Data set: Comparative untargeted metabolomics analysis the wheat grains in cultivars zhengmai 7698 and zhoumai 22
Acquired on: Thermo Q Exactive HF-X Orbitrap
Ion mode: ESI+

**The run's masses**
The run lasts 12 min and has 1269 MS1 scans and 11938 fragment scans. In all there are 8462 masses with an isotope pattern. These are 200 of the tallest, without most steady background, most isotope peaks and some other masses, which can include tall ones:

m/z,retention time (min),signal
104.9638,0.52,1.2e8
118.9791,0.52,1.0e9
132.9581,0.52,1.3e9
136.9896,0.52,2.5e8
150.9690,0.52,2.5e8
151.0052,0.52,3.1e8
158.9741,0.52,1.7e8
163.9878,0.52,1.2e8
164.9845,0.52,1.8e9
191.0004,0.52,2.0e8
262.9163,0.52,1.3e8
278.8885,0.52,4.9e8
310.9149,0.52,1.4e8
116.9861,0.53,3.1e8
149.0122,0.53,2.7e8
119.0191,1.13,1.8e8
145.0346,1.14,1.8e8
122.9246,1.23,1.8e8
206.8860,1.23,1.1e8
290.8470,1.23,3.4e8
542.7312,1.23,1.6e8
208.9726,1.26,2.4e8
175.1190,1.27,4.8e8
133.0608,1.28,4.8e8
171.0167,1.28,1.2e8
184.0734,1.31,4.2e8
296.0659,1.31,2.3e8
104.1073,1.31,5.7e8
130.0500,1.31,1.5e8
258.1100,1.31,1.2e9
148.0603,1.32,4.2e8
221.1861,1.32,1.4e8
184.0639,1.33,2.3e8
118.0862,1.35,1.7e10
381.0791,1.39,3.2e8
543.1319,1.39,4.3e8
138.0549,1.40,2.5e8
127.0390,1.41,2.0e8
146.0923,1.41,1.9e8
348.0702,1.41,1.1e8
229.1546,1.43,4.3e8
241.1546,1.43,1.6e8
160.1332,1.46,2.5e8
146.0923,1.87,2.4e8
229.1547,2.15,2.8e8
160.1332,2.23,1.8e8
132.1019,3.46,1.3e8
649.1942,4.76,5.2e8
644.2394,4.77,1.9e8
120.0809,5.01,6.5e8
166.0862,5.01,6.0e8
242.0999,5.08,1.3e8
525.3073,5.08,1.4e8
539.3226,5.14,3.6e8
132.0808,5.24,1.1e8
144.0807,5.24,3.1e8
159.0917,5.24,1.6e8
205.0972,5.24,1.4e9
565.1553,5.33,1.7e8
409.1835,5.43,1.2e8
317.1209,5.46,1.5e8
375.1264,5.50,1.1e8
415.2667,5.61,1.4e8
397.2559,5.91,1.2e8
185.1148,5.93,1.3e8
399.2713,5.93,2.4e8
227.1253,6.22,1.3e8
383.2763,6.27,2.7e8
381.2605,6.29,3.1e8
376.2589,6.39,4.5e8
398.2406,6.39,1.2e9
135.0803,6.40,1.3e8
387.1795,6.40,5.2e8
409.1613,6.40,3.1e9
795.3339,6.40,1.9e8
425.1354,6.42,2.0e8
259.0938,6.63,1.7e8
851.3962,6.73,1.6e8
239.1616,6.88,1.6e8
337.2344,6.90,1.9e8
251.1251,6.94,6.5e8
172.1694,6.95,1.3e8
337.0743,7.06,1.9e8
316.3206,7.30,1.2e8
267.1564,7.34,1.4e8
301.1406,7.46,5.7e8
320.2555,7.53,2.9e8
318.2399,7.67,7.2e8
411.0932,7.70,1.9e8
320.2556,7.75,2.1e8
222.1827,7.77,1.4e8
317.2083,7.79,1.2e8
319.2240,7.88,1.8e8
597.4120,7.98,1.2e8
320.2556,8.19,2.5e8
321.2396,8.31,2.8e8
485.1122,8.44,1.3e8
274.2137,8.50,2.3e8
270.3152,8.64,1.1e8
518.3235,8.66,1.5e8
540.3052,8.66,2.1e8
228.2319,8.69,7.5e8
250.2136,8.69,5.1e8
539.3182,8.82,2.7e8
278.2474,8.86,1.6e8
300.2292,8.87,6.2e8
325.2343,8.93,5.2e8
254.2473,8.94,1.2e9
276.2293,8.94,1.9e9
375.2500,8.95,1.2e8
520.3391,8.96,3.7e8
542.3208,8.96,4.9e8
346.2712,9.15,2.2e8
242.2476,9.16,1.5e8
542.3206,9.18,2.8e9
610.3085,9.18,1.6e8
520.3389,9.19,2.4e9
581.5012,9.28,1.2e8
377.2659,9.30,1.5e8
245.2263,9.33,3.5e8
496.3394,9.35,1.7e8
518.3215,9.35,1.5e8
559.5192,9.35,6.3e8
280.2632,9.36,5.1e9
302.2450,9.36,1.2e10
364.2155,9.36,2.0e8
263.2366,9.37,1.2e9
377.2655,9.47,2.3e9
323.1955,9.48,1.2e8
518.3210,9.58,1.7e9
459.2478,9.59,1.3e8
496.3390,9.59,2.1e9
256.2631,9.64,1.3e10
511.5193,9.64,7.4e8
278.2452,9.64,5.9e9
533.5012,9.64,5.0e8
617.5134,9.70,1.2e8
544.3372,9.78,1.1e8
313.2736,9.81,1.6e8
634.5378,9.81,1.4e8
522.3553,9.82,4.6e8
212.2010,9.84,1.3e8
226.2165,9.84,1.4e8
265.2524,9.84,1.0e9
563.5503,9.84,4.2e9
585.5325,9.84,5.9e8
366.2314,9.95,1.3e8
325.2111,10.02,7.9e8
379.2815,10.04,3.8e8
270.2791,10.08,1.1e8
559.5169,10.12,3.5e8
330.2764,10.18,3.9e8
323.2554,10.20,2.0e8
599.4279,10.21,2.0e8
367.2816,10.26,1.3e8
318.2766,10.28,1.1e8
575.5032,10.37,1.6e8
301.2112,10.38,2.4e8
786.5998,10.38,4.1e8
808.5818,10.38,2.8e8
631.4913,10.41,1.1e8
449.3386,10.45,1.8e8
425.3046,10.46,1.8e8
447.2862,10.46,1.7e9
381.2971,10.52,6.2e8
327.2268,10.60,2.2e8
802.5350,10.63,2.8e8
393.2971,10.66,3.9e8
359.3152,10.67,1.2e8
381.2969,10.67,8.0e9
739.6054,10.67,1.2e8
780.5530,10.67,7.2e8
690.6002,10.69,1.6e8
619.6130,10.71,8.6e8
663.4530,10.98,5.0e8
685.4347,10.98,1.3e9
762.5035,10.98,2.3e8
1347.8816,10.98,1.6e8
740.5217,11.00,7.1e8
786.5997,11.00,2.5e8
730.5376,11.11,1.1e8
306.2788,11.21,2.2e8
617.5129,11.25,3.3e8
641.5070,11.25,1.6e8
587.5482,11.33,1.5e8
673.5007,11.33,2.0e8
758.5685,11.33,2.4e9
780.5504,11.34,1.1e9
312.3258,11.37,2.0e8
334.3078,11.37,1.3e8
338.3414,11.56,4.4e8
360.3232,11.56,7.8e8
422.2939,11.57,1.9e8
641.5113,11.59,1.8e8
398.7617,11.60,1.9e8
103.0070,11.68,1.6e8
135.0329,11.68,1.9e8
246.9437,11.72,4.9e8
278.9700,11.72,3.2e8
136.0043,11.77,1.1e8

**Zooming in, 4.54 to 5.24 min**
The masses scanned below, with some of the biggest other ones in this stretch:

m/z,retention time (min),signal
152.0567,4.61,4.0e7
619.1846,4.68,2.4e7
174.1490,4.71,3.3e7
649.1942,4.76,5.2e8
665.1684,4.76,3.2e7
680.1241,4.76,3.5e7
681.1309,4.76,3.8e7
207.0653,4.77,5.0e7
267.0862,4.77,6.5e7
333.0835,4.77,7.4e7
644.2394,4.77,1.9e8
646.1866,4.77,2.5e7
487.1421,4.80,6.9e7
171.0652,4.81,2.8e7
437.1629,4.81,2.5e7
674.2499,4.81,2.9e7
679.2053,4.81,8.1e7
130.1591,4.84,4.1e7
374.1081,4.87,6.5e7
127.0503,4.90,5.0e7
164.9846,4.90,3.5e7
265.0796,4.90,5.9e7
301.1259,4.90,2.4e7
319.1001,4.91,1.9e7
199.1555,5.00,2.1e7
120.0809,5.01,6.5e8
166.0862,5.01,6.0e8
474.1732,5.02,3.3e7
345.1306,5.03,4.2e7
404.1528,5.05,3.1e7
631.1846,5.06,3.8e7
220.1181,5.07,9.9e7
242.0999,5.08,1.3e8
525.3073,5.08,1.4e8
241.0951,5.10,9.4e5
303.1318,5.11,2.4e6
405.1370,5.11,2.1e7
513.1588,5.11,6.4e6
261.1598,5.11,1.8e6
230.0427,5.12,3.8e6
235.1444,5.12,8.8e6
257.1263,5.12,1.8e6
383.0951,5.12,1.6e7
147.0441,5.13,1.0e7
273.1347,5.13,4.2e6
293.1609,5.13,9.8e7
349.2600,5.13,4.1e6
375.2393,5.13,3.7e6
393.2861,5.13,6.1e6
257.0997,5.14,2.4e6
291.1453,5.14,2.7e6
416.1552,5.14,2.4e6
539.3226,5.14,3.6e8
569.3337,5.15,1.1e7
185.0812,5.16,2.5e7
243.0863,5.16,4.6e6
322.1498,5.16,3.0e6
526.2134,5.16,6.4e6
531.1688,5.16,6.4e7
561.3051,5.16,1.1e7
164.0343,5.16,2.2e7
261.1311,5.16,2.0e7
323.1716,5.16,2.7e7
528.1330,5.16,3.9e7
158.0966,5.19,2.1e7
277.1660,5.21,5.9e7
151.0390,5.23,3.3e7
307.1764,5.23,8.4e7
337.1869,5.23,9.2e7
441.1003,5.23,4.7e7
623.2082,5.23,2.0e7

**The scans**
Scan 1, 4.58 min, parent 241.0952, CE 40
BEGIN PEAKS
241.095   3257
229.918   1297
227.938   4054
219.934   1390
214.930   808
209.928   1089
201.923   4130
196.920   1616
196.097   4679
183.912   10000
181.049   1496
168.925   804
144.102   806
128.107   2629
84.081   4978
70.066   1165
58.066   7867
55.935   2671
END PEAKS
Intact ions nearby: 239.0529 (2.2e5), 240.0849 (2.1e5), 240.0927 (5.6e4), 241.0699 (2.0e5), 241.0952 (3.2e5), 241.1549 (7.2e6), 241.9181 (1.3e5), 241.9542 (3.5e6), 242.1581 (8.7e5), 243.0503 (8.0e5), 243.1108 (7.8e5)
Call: Fragments with one fitting formula: 84.081 C5H10N+, 70.066 C4H8N+, 58.066 C3H8N+. Often a marker: 84.081 (lysine or pipecolate immonium); isomers are possible. The spectrum may be mixed.

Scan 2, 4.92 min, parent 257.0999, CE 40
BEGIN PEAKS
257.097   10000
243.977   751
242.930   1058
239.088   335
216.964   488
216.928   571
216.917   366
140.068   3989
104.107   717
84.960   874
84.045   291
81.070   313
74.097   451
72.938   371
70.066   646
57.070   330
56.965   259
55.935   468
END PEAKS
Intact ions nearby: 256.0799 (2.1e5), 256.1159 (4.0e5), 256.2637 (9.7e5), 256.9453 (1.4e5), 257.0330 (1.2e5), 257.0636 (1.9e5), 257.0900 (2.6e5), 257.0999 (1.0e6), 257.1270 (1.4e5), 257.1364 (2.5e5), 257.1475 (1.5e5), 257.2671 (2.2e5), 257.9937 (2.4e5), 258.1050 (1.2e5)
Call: Fragments with one fitting formula: 104.107 C5H14NO+, 84.045 C4H6NO+, 81.070 C6H9+, 74.097 C4H12N+, 70.066 C4H8N+, 57.070 C4H9+. Often a marker: 104.107 (choline), 70.066 (proline immonium); isomers are possible. The spectrum may be mixed.

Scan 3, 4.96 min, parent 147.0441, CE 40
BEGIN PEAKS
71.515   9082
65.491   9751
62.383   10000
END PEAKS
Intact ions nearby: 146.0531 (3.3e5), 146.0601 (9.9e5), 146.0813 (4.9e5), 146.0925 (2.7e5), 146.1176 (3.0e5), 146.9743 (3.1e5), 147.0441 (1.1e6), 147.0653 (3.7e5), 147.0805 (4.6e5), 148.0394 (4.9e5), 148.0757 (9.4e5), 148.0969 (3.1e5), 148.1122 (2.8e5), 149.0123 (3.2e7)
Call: Tentative composition C9H7O2+. May be an in-source fragment. Some main peaks are unassigned, so the spectrum may be mixed. The spectrum may be mixed.

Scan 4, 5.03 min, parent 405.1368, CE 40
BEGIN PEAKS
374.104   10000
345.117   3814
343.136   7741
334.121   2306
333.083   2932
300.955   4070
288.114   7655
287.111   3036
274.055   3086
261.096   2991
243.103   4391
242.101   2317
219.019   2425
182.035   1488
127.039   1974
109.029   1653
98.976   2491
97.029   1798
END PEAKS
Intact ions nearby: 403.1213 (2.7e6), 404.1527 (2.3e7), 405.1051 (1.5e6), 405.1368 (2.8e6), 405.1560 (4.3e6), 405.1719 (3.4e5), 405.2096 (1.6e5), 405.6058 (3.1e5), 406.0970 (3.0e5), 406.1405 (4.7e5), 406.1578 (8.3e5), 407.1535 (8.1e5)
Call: Mass differences fit C2H4O2 to 345.117. Fragments with one fitting formula: 109.029 C6H5O2+, 97.029 C5H5O2+. The spectrum may be mixed.

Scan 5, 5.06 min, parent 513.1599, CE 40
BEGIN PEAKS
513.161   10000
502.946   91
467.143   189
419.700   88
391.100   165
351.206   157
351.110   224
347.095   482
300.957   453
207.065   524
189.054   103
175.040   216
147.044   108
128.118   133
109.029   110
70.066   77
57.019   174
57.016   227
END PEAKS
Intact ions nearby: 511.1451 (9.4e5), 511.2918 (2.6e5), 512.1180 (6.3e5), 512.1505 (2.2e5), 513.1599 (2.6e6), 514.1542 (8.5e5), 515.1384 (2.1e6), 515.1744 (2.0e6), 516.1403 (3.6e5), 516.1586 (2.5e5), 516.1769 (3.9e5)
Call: Mass differences fit C6H10O5 to 351.110, C12H20O10 to 189.054. Fragments with one fitting formula: 128.118 C6H14N3+, 109.029 C6H5O2+, 70.066 C4H8N+.

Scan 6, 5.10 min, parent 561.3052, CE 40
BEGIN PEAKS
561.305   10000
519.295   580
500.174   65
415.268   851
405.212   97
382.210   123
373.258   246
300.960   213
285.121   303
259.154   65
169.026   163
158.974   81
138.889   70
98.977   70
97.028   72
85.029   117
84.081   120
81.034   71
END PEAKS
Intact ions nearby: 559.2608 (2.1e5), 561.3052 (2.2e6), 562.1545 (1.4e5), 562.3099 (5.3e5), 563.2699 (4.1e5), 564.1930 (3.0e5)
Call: Likely formula C30H42N4O5 ([M+Na]+, ion C30H42N4NaO5+). Another ion of the same compound would help confirm this. (p = 0.92).
Fragment ions:
  81.034 = C5H5O+
  84.081 = C5H10N+
  85.029 = C4H5O2+
  97.028 = C5H5O2+
  169.026 = C9H6NaO2+
  373.258 = C19H34N4NaO2+
  382.210 = C20H29N3NaO3+
  415.268 = C21H36N4NaO3+
  519.295 = C28H40N4NaO4+ (C2H2O lost)
  561.305 = C30H42N4NaO5+ precursor

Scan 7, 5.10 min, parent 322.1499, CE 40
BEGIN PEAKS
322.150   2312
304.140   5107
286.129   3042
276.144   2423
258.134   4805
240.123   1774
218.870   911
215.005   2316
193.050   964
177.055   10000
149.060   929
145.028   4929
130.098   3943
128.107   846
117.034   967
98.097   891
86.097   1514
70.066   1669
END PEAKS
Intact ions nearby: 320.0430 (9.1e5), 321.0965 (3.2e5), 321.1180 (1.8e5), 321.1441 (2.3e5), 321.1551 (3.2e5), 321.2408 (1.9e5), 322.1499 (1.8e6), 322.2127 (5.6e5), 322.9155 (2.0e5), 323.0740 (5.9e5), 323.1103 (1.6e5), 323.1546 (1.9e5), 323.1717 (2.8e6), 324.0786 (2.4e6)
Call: Likely formula C13H23NO8 ([M+H]+, ion C13H24NO8+). (p = 0.89).
Fragment ions:
  70.066 = C4H8N+
  86.097 = C5H12N+
  98.097 = C6H12N+
  117.034 = C8H5O+
  128.107 = C7H14NO+
  145.028 = C9H5O2+
  149.060 = C9H9O2+
  177.055 = C10H9O3+
  193.050 = C10H9O4+
  240.123 = C12H18NO4+
  258.134 = C12H20NO5+ (CH2O2 + H2O lost)
  276.144 = C12H22NO6+ (CH2O2 lost)
  286.129 = C13H20NO6+ (2 H2O lost)
  304.140 = C13H22NO7+ (H2O lost)
  322.150 = C13H24NO8+ precursor

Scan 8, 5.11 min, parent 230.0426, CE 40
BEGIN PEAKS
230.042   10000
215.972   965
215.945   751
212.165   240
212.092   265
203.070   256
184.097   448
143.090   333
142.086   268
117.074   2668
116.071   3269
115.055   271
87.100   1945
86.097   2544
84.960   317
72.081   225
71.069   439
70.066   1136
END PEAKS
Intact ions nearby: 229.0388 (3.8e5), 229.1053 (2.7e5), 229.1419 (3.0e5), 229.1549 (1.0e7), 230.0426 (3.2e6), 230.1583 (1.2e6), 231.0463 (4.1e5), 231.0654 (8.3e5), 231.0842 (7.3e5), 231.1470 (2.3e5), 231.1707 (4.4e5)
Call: Fragments with one fitting formula: 116.071 C5H10NO2+, 72.081 C4H10N+, 70.066 C4H8N+. Often a marker: 70.066 (proline immonium); isomers are possible.

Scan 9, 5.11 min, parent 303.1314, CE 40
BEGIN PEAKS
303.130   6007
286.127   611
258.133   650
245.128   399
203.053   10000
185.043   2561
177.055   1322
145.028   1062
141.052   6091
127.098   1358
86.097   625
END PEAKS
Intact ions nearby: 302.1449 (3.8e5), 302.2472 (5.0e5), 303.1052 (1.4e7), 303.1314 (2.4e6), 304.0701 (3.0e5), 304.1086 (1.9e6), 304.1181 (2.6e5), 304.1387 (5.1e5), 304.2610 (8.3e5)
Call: The ion is C14H20N2NaO4+. Another ion of the same compound would help confirm this. The spectrum may be mixed.

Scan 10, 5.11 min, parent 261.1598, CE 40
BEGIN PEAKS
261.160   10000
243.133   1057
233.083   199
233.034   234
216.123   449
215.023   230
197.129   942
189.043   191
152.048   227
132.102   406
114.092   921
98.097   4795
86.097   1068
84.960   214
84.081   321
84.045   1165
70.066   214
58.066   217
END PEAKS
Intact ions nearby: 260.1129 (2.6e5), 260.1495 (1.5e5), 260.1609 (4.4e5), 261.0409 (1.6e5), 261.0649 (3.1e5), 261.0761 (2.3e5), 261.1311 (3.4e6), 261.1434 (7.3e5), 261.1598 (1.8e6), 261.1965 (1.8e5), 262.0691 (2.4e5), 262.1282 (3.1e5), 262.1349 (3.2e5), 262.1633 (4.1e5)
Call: Likely formula C15H20N2O2 ([M+H]+, ion C15H21N2O2+). (p = 0.74) The spectrum may be mixed.
Fragment ions:
  58.066 = C3H8N+
  70.066 = C4H8N+
  84.045 = C4H6NO+
  84.081 = C5H10N+
  86.097 = C5H12N+
  98.097 = C6H12N+
  114.092 = C6H12NO+
  132.102 = C6H14NO2+
  197.129 = C10H17N2O2+ (C5H4 lost)
  261.160 = C15H21N2O2+ precursor
Candidates for C15H20N2O2 [M+H]+, with the chance of each:
  7% Baptifoline, O=c1cccc2n1CC1CC2CN2CCC(O)CC12
  4% O=c1cccc2n1C(O)C1CC2CN2CCCCC12
  89% none of these

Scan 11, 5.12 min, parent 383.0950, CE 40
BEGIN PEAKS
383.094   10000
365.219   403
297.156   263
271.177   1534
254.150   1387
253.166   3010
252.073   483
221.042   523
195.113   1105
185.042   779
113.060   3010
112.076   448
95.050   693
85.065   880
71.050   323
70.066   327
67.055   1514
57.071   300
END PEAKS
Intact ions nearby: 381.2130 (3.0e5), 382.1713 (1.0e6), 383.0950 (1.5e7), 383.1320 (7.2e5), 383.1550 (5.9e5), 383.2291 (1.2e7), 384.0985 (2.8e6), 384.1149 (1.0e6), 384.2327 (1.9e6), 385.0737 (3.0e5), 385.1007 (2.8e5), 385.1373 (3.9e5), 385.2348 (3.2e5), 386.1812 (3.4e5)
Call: Mass differences fit C6H10O5 to 221.042. Fragments with one fitting formula: 113.060 C6H9O2+, 95.050 C6H7O+, 85.065 C5H9O+, 71.050 C4H7O+, 70.066 C4H8N+, 67.055 C5H7+, 57.071 C4H9+.

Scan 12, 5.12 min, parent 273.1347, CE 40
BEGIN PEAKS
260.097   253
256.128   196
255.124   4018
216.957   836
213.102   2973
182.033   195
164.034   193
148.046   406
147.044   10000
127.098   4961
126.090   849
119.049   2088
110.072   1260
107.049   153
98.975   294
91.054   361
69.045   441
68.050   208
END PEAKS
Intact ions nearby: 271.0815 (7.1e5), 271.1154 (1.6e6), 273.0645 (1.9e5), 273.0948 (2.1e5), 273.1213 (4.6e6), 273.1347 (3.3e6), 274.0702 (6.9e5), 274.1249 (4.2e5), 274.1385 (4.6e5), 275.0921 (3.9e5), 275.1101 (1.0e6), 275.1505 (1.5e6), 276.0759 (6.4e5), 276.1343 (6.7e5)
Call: Likely formula C14H16N4O2 ([M+H]+, ion C14H17N4O2+). (p = 0.96). Likely class: Cinnamic acids and derivatives.
Fragment ions:
  69.045 = C3H5N2+
  110.072 = C5H8N3+
  119.049 = C8H7O+
  127.098 = C5H11N4+
  147.044 = C9H7O2+
  213.102 = C13H13N2O+ (CH4N2O lost)
  255.124 = C14H15N4O+ (H2O lost)

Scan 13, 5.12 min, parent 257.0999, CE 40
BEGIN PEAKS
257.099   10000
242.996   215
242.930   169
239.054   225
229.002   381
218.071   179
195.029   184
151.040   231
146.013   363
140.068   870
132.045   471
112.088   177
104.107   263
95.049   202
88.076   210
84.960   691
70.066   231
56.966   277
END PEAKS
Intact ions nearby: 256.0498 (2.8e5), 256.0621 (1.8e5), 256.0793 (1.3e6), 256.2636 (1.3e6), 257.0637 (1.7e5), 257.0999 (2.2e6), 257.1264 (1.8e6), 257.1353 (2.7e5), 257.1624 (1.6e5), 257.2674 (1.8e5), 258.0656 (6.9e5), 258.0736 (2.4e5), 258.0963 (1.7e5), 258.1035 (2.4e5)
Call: Fragments with one fitting formula: 104.107 C5H14NO+, 95.049 C6H7O+, 88.076 C4H10NO+, 70.066 C4H8N+. Often a marker: 104.107 (choline), 70.066 (proline immonium); isomers are possible. The spectrum may be mixed.

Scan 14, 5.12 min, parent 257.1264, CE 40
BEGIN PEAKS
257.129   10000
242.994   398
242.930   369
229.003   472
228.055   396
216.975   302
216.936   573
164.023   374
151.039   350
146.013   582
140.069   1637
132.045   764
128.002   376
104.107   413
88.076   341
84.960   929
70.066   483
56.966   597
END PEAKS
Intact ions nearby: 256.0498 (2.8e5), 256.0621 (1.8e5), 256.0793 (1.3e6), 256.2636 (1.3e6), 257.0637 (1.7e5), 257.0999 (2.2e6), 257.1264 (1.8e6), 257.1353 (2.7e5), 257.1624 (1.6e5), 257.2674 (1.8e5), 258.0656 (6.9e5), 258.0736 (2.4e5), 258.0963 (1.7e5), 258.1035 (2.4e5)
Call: Fragments with one fitting formula: 104.107 C5H14NO+, 88.076 C4H10NO+, 70.066 C4H8N+. Often a marker: 104.107 (choline), 70.066 (proline immonium); isomers are possible. The spectrum may be mixed.

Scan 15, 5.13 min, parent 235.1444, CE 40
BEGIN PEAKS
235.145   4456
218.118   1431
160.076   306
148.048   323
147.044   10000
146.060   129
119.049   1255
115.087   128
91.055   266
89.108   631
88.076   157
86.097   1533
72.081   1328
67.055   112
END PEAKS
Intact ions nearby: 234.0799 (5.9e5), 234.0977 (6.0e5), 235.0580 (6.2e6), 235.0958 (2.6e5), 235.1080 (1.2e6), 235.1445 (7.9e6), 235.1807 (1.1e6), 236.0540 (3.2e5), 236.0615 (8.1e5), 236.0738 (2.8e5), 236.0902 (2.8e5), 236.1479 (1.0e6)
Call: [M+H]+ of C13H18N2O2. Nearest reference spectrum Coumaroyl putrescin, c1cc(C=CC(=O)NCCCCN)ccc1O; the fit is partial, so an isomer is as likely.
Fragment ions:
  89.108 = C4H13N2+
  91.055 = C7H7+
  119.049 = C8H7O+
  147.044 = C9H7O2+ (C4H12N2 lost)
  218.118 = C13H16NO2+ (NH3 lost)
  235.145 = C13H19N2O2+ precursor

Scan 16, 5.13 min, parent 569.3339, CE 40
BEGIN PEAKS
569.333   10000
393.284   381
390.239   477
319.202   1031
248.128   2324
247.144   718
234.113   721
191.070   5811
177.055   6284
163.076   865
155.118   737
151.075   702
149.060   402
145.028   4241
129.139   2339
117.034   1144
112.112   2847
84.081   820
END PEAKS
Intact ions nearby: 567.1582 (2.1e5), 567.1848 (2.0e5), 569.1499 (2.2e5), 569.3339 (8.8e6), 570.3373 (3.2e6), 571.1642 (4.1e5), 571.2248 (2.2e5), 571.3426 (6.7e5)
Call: Likely formula C31H44N4O6 ([M+H]+, ion C31H45N4O6+). (p = 0.93). Likely class: Cinnamic acids and derivatives.
Fragment ions:
  84.081 = C5H10N+
  112.112 = C7H14N+
  117.034 = C8H5O+
  129.139 = C7H17N2+
  145.028 = C9H5O2+
  149.060 = C9H9O2+
  151.075 = C9H11O2+
  155.118 = C8H15N2O+
  163.076 = C10H11O2+
  177.055 = C10H9O3+
  191.070 = C11H11O3+
  234.113 = C13H16NO3+
  247.144 = C14H19N2O2+
  248.128 = C14H18NO3+
  319.202 = C18H27N2O3+
  390.239 = C21H32N3O4+
  569.333 = C31H45N4O6+ precursor
Candidates for C31H44N4O6 [M+H]+, with the chance of each:
  6% COc1cc(C=CC(=O)N(CCCN)CCCCNCCCNC(=O)C=Cc2ccc(OC)c(OC)c2)ccc1O (in silico)
  5% COc1cc(C=CC(=O)N(CCCN)CCCCN(CCCN)C(=O)C=Cc2ccc(OC)c(OC)c2)ccc1O (in silico)
  89% none of these

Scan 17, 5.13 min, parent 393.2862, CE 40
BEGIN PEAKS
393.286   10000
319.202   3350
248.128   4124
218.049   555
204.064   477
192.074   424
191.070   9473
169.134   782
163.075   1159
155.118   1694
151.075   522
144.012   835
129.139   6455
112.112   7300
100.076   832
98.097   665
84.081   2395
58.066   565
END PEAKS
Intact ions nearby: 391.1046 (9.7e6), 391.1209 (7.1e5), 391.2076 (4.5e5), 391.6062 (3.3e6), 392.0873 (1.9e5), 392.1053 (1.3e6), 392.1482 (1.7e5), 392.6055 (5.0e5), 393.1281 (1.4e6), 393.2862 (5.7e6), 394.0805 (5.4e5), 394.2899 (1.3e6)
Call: Likely formula C21H36N4O3 ([M+H]+, ion C21H37N4O3+). (p = 0.94).
Fragment ions:
  58.066 = C3H8N+
  84.081 = C5H10N+
  98.097 = C6H12N+
  100.076 = C5H10NO+
  112.112 = C7H14N+
  129.139 = C7H17N2+
  151.075 = C9H11O2+
  155.118 = C8H15N2O+
  163.075 = C10H11O2+
  169.134 = C9H17N2O+
  191.070 = C11H11O3+
  248.128 = C14H18NO3+
  319.202 = C18H27N2O3+ (C3H10N2 lost)
  393.286 = C21H37N4O3+ precursor
Candidates for C21H36N4O3 [M+H]+, with the chance of each:
  15% COc1ccc(C=CC(=O)NCCCNCCCCNCCCN)cc1OC (in silico)
  85% none of these

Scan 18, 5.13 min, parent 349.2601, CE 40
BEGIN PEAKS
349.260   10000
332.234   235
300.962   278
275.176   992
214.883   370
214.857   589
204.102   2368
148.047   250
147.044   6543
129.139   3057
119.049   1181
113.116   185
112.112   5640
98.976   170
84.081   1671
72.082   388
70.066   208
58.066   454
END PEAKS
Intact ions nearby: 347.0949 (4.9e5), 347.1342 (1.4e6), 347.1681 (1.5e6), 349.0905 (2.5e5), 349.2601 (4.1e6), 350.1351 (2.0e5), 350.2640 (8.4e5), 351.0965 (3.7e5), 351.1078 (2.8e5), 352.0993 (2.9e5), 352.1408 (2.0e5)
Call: Likely formula C19H32N4O2 ([M+H]+, ion C19H33N4O2+). (p = 0.97).
Fragment ions:
  58.066 = C3H8N+
  72.082 = C4H10N+
  84.081 = C5H10N+
  112.112 = C7H14N+
  119.049 = C8H7O+
  129.139 = C7H17N2+
  147.044 = C9H7O2+
  204.102 = C12H14NO2+
  275.176 = C16H23N2O2+ (C3H10N2 lost)
  349.260 = C19H33N4O2+ precursor
Candidates for C19H32N4O2 [M+H]+, with the chance of each:
  19% NCCCNCCCCNCCCNC(=O)C=Cc1ccc(O)cc1 (in silico)
  13% NCCCNCCCCNCCCNC(=O)C=Cc1cccc(O)c1
  68% none of these

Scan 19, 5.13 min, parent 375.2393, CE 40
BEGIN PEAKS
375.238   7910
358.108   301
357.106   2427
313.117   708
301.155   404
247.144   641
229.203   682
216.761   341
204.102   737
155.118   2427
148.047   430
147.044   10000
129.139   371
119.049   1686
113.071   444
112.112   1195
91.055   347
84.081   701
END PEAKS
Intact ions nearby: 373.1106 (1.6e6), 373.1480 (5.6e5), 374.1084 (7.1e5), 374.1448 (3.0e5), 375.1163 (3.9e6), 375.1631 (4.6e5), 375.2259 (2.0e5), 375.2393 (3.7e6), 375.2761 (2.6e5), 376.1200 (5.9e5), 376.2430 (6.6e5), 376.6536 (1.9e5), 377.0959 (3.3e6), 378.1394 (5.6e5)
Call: Candidate ion formulas, none certain: C20H31N4O3+ 0.90. If right, neutral C20H30N4O3, [M+H]+. If C20H31N4O3+: assigned ions: 301.155 C17H21N2O3+, 247.144 C14H19N2O2+, 229.203 C11H25N4O+, 204.102 C12H14NO2+, 155.118 C8H15N2O+, 147.044 C9H7O2+, 119.049 C8H7O+, 113.071 C5H9N2O+, 112.112 C7H14N+, 84.081 C5H10N+. The spectrum may be mixed.

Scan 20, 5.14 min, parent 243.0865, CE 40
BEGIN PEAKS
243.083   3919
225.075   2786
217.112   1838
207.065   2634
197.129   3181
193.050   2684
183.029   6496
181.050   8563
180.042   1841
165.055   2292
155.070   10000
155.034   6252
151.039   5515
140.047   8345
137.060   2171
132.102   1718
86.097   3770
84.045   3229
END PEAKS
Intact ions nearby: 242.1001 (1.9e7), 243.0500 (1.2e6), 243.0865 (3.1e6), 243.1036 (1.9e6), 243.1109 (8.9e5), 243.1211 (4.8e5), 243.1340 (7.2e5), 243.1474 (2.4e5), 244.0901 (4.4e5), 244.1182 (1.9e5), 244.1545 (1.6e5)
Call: Fragments with one fitting formula: 84.045 C4H6NO+. Often a marker: 84.045 (glutamate or glutamine fragment); isomers are possible. The spectrum may be mixed.

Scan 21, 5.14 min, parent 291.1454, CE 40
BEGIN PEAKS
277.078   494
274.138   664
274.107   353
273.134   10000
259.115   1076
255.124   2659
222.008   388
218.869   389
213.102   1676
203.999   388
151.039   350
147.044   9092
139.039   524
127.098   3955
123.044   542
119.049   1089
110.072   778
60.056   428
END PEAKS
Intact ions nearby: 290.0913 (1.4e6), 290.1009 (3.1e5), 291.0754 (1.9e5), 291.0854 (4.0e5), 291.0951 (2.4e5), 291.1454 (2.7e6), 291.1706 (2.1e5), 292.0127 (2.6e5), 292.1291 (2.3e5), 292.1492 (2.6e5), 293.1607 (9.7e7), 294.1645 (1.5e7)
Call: Tentative composition C14H19N4O3+. (p = 0.74).
Fragment ions:
  110.072 = C5H8N3+
  119.049 = C8H7O+
  123.044 = C7H7O2+
  127.098 = C5H11N4+
  139.039 = C7H7O3+
  147.044 = C9H7O2+
  213.102 = C13H13N2O+ (CH6N2O2 lost)
  255.124 = C14H15N4O+ (2 H2O lost)
  273.134 = C14H17N4O2+ (H2O lost)

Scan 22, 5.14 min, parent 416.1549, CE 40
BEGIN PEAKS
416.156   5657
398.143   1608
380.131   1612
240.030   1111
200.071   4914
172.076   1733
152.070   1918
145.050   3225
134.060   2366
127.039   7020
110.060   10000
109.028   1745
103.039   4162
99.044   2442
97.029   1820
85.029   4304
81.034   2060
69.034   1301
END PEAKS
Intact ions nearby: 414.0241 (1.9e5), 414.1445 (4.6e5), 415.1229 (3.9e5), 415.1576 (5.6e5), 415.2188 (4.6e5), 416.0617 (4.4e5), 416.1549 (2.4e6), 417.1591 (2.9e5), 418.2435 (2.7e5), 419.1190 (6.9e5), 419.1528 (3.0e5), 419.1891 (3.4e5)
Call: Likely formula C18H25NO10 ([M+H]+, ion C18H26NO10+). (p = 0.98). Likely class: Saccharolipids.
Fragment ions:
  69.034 = C4H5O+
  81.034 = C5H5O+
  85.029 = C4H5O2+
  97.029 = C5H5O2+
  99.044 = C5H7O2+
  103.039 = C4H7O3+
  109.028 = C6H5O2+
  110.060 = C6H8NO+
  127.039 = C6H7O3+
  134.060 = C8H8NO+
  145.050 = C6H9O4+
  152.070 = C8H10NO2+
  172.076 = C11H10NO+
  200.071 = C12H10NO2+
  416.156 = C18H26NO10+ precursor
Candidates for C18H25NO10 [M+H]+, with the chance of each:
  10% CC(O)(CC(=O)O)CC(=O)OCC1OC(Oc2ccc(N)cc2)C(O)C(O)C1O (in silico)
  90% none of these

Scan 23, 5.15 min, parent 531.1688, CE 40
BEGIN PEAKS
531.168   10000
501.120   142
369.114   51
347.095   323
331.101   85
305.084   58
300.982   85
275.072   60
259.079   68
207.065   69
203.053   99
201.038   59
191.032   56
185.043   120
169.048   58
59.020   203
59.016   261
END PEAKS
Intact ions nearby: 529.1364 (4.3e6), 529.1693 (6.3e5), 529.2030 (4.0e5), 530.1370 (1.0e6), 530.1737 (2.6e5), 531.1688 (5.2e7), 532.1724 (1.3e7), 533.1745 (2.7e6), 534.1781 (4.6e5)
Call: Likely formula C21H32O14 ([M+Na]+, ion C21H32NaO14+). (p = 0.99).
Fragment ions:
  169.048 = C6H10NaO4+
  185.043 = C6H10NaO5+
  191.032 = C8H8NaO4+
  201.038 = C6H10NaO6+
  203.053 = C6H12NaO6+
  259.079 = C9H16NaO7+
  275.072 = C18H11O3+
  300.982 = C8H6NaO11+
  305.084 = C10H18NaO9+
  331.101 = C12H20NaO9+
  347.095 = C12H20NaO10+
  501.120 = C19H26NaO14+ (C2H6 lost)
  531.168 = C21H32NaO14+ precursor
Candidates for C21H32O14 [M+Na]+, with the chance of each:
  12% COc1cc(OC2OC(COC3OC(CO)C(O)C(O)C3O)C(O)C(O)C2O)cc(OC)c1OC (in silico)
  88% none of these

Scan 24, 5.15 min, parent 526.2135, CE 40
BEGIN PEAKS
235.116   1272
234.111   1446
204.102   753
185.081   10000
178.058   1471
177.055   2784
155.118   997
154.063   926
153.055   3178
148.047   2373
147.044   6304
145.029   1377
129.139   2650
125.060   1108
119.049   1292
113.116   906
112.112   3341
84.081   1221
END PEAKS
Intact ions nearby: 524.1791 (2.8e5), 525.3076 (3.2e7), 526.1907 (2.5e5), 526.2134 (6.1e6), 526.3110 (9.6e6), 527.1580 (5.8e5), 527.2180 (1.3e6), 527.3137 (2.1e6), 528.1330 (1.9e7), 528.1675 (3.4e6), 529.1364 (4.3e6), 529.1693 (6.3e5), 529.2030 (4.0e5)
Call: Appears at about the same time as scan 23, and together they fit one molecule, C21H32O14, as [M+Na]+ there and [M+NH4]+ here. So this ion is probably C21H36NO14+.
Fragment ions:
  119.049 = C8H7O+
  125.060 = C7H9O2+
  145.029 = C9H5O2+
  147.044 = C9H7O2+
  153.055 = C8H9O3+
  177.055 = C10H9O3+
  185.081 = C9H13O4+
  204.102 = C12H14NO2+

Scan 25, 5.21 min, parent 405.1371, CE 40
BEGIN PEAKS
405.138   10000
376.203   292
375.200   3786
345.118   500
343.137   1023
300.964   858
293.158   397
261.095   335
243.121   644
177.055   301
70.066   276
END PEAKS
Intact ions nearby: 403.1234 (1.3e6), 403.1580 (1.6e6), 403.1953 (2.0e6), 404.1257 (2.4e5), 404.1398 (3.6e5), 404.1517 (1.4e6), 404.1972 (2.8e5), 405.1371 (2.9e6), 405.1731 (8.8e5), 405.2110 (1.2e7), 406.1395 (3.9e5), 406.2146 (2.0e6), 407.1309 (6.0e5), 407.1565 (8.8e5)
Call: Fragments with one fitting formula: 70.066 C4H8N+. The spectrum may be mixed.

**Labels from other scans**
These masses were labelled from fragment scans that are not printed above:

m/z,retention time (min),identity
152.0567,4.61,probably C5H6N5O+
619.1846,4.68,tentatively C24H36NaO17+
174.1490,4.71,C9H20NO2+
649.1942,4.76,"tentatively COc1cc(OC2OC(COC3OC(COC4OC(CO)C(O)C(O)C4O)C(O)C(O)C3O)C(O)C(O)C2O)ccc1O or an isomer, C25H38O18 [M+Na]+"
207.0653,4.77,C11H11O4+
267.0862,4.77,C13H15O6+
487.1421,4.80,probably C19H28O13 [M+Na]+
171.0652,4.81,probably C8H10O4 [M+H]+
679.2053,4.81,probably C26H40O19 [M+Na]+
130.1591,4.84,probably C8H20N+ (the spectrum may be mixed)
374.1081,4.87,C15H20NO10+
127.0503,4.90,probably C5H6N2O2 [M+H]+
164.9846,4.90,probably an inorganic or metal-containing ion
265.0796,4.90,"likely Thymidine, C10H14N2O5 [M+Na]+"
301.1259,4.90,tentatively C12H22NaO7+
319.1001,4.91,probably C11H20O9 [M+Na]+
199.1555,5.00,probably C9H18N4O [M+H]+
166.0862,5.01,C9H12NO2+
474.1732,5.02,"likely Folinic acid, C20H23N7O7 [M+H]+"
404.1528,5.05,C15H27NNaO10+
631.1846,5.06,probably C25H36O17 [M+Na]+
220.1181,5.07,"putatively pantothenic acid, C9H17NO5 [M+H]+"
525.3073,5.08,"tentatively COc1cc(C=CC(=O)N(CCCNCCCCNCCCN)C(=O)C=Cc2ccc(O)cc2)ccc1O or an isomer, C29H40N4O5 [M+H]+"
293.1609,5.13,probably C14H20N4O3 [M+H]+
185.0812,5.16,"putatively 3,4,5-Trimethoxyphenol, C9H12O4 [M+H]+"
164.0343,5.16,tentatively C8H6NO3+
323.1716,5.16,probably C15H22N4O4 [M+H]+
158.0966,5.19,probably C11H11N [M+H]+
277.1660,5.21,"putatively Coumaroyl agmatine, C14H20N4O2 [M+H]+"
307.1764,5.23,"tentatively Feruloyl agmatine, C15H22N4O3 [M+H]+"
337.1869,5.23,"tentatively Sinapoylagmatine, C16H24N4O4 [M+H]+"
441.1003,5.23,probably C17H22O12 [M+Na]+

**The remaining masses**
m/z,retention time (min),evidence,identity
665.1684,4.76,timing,probably [M+K]+ of the molecule that gives 649.1942 (C25H38O18)
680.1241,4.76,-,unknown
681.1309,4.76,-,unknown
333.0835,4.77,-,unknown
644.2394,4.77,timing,probably [M+NH4]+ of the molecule that gives 649.1942 (C25H38O18)
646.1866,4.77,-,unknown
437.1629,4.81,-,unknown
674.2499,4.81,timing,probably [M+NH4]+ of the molecule that gives 679.2053 (C26H40O19)
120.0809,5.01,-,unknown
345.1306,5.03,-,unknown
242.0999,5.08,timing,probably [M+Na]+ of the molecule that gives 220.1181 (putatively pantothenic acid)
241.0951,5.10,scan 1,unknown
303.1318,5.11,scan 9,probably C14H20N2NaO4+ (the spectrum may be mixed)
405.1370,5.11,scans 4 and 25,unknown
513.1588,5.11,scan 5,unknown
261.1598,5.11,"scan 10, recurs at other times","probably C15H20N2O2 [M+H]+ (the spectrum may be mixed) (perhaps background, or a peak's tail)"
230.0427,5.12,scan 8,unknown
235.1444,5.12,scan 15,"tentatively Coumaroyl putrescin or an isomer, C13H18N2O2 [M+H]+"
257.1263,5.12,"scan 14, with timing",probably [M+Na]+ of the molecule that gives 235.1444 (tentatively Coumaroyl putrescin or an isomer)
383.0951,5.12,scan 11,unknown
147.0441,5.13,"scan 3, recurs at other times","tentatively C9H7O2+ (the spectrum may be mixed) (perhaps background, or a peak's tail)"
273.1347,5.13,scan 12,probably C14H16N4O2 [M+H]+
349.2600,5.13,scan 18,probably C19H32N4O2 [M+H]+
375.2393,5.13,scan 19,unknown
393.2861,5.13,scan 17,probably C21H36N4O3 [M+H]+
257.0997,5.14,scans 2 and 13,unknown
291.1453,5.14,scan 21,tentatively C14H19N4O3+
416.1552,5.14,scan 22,probably C18H25NO10 [M+H]+
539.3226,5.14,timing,probably [M+H]+ of the molecule that gives 561.3051 (C30H42N4O5)
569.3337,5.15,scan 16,probably C31H44N4O6 [M+H]+
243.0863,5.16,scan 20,unknown
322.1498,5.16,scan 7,probably C13H23NO8 [M+H]+
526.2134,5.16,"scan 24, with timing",probably [M+NH4]+ of the molecule that gives 531.1688 (C21H32O14)
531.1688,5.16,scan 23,probably C21H32O14 [M+Na]+
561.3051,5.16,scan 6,probably C30H42N4O5 [M+Na]+
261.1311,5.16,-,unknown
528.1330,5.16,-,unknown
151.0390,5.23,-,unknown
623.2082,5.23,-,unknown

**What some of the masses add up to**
- At 4.76 min, 3 masses probably come from one molecule, tentatively COc1cc(OC2OC(COC3OC(COC4OC(CO)C(O)C(O)C4O)C(O)C(O)C3O)C(O)C(O)C2O)ccc1O or an isomer (C25H38O18): 649.1942 [M+Na]+, 644.2394 [M+NH4]+ and 665.1684 [M+K]+.
- At 4.81 min, 2 masses probably come from one molecule, C26H40O19: 679.2053 [M+Na]+ and 674.2499 [M+NH4]+.
- At 5.07 min, 2 masses probably come from one molecule, putatively pantothenic acid (C9H17NO5): 220.1181 [M+H]+ and 242.0999 [M+Na]+.
- At 5.12 min, 2 masses probably come from one molecule, tentatively Coumaroyl putrescin or an isomer (C13H18N2O2): 235.1444 [M+H]+ and 257.1263 [M+Na]+.
- At 5.16 min, 2 masses probably come from one molecule, C21H32O14: 531.1688 [M+Na]+ and 526.2134 [M+NH4]+.
- At 5.16 min, 2 masses probably come from one molecule, C30H42N4O5: 561.3051 [M+Na]+ and 539.3226 [M+H]+.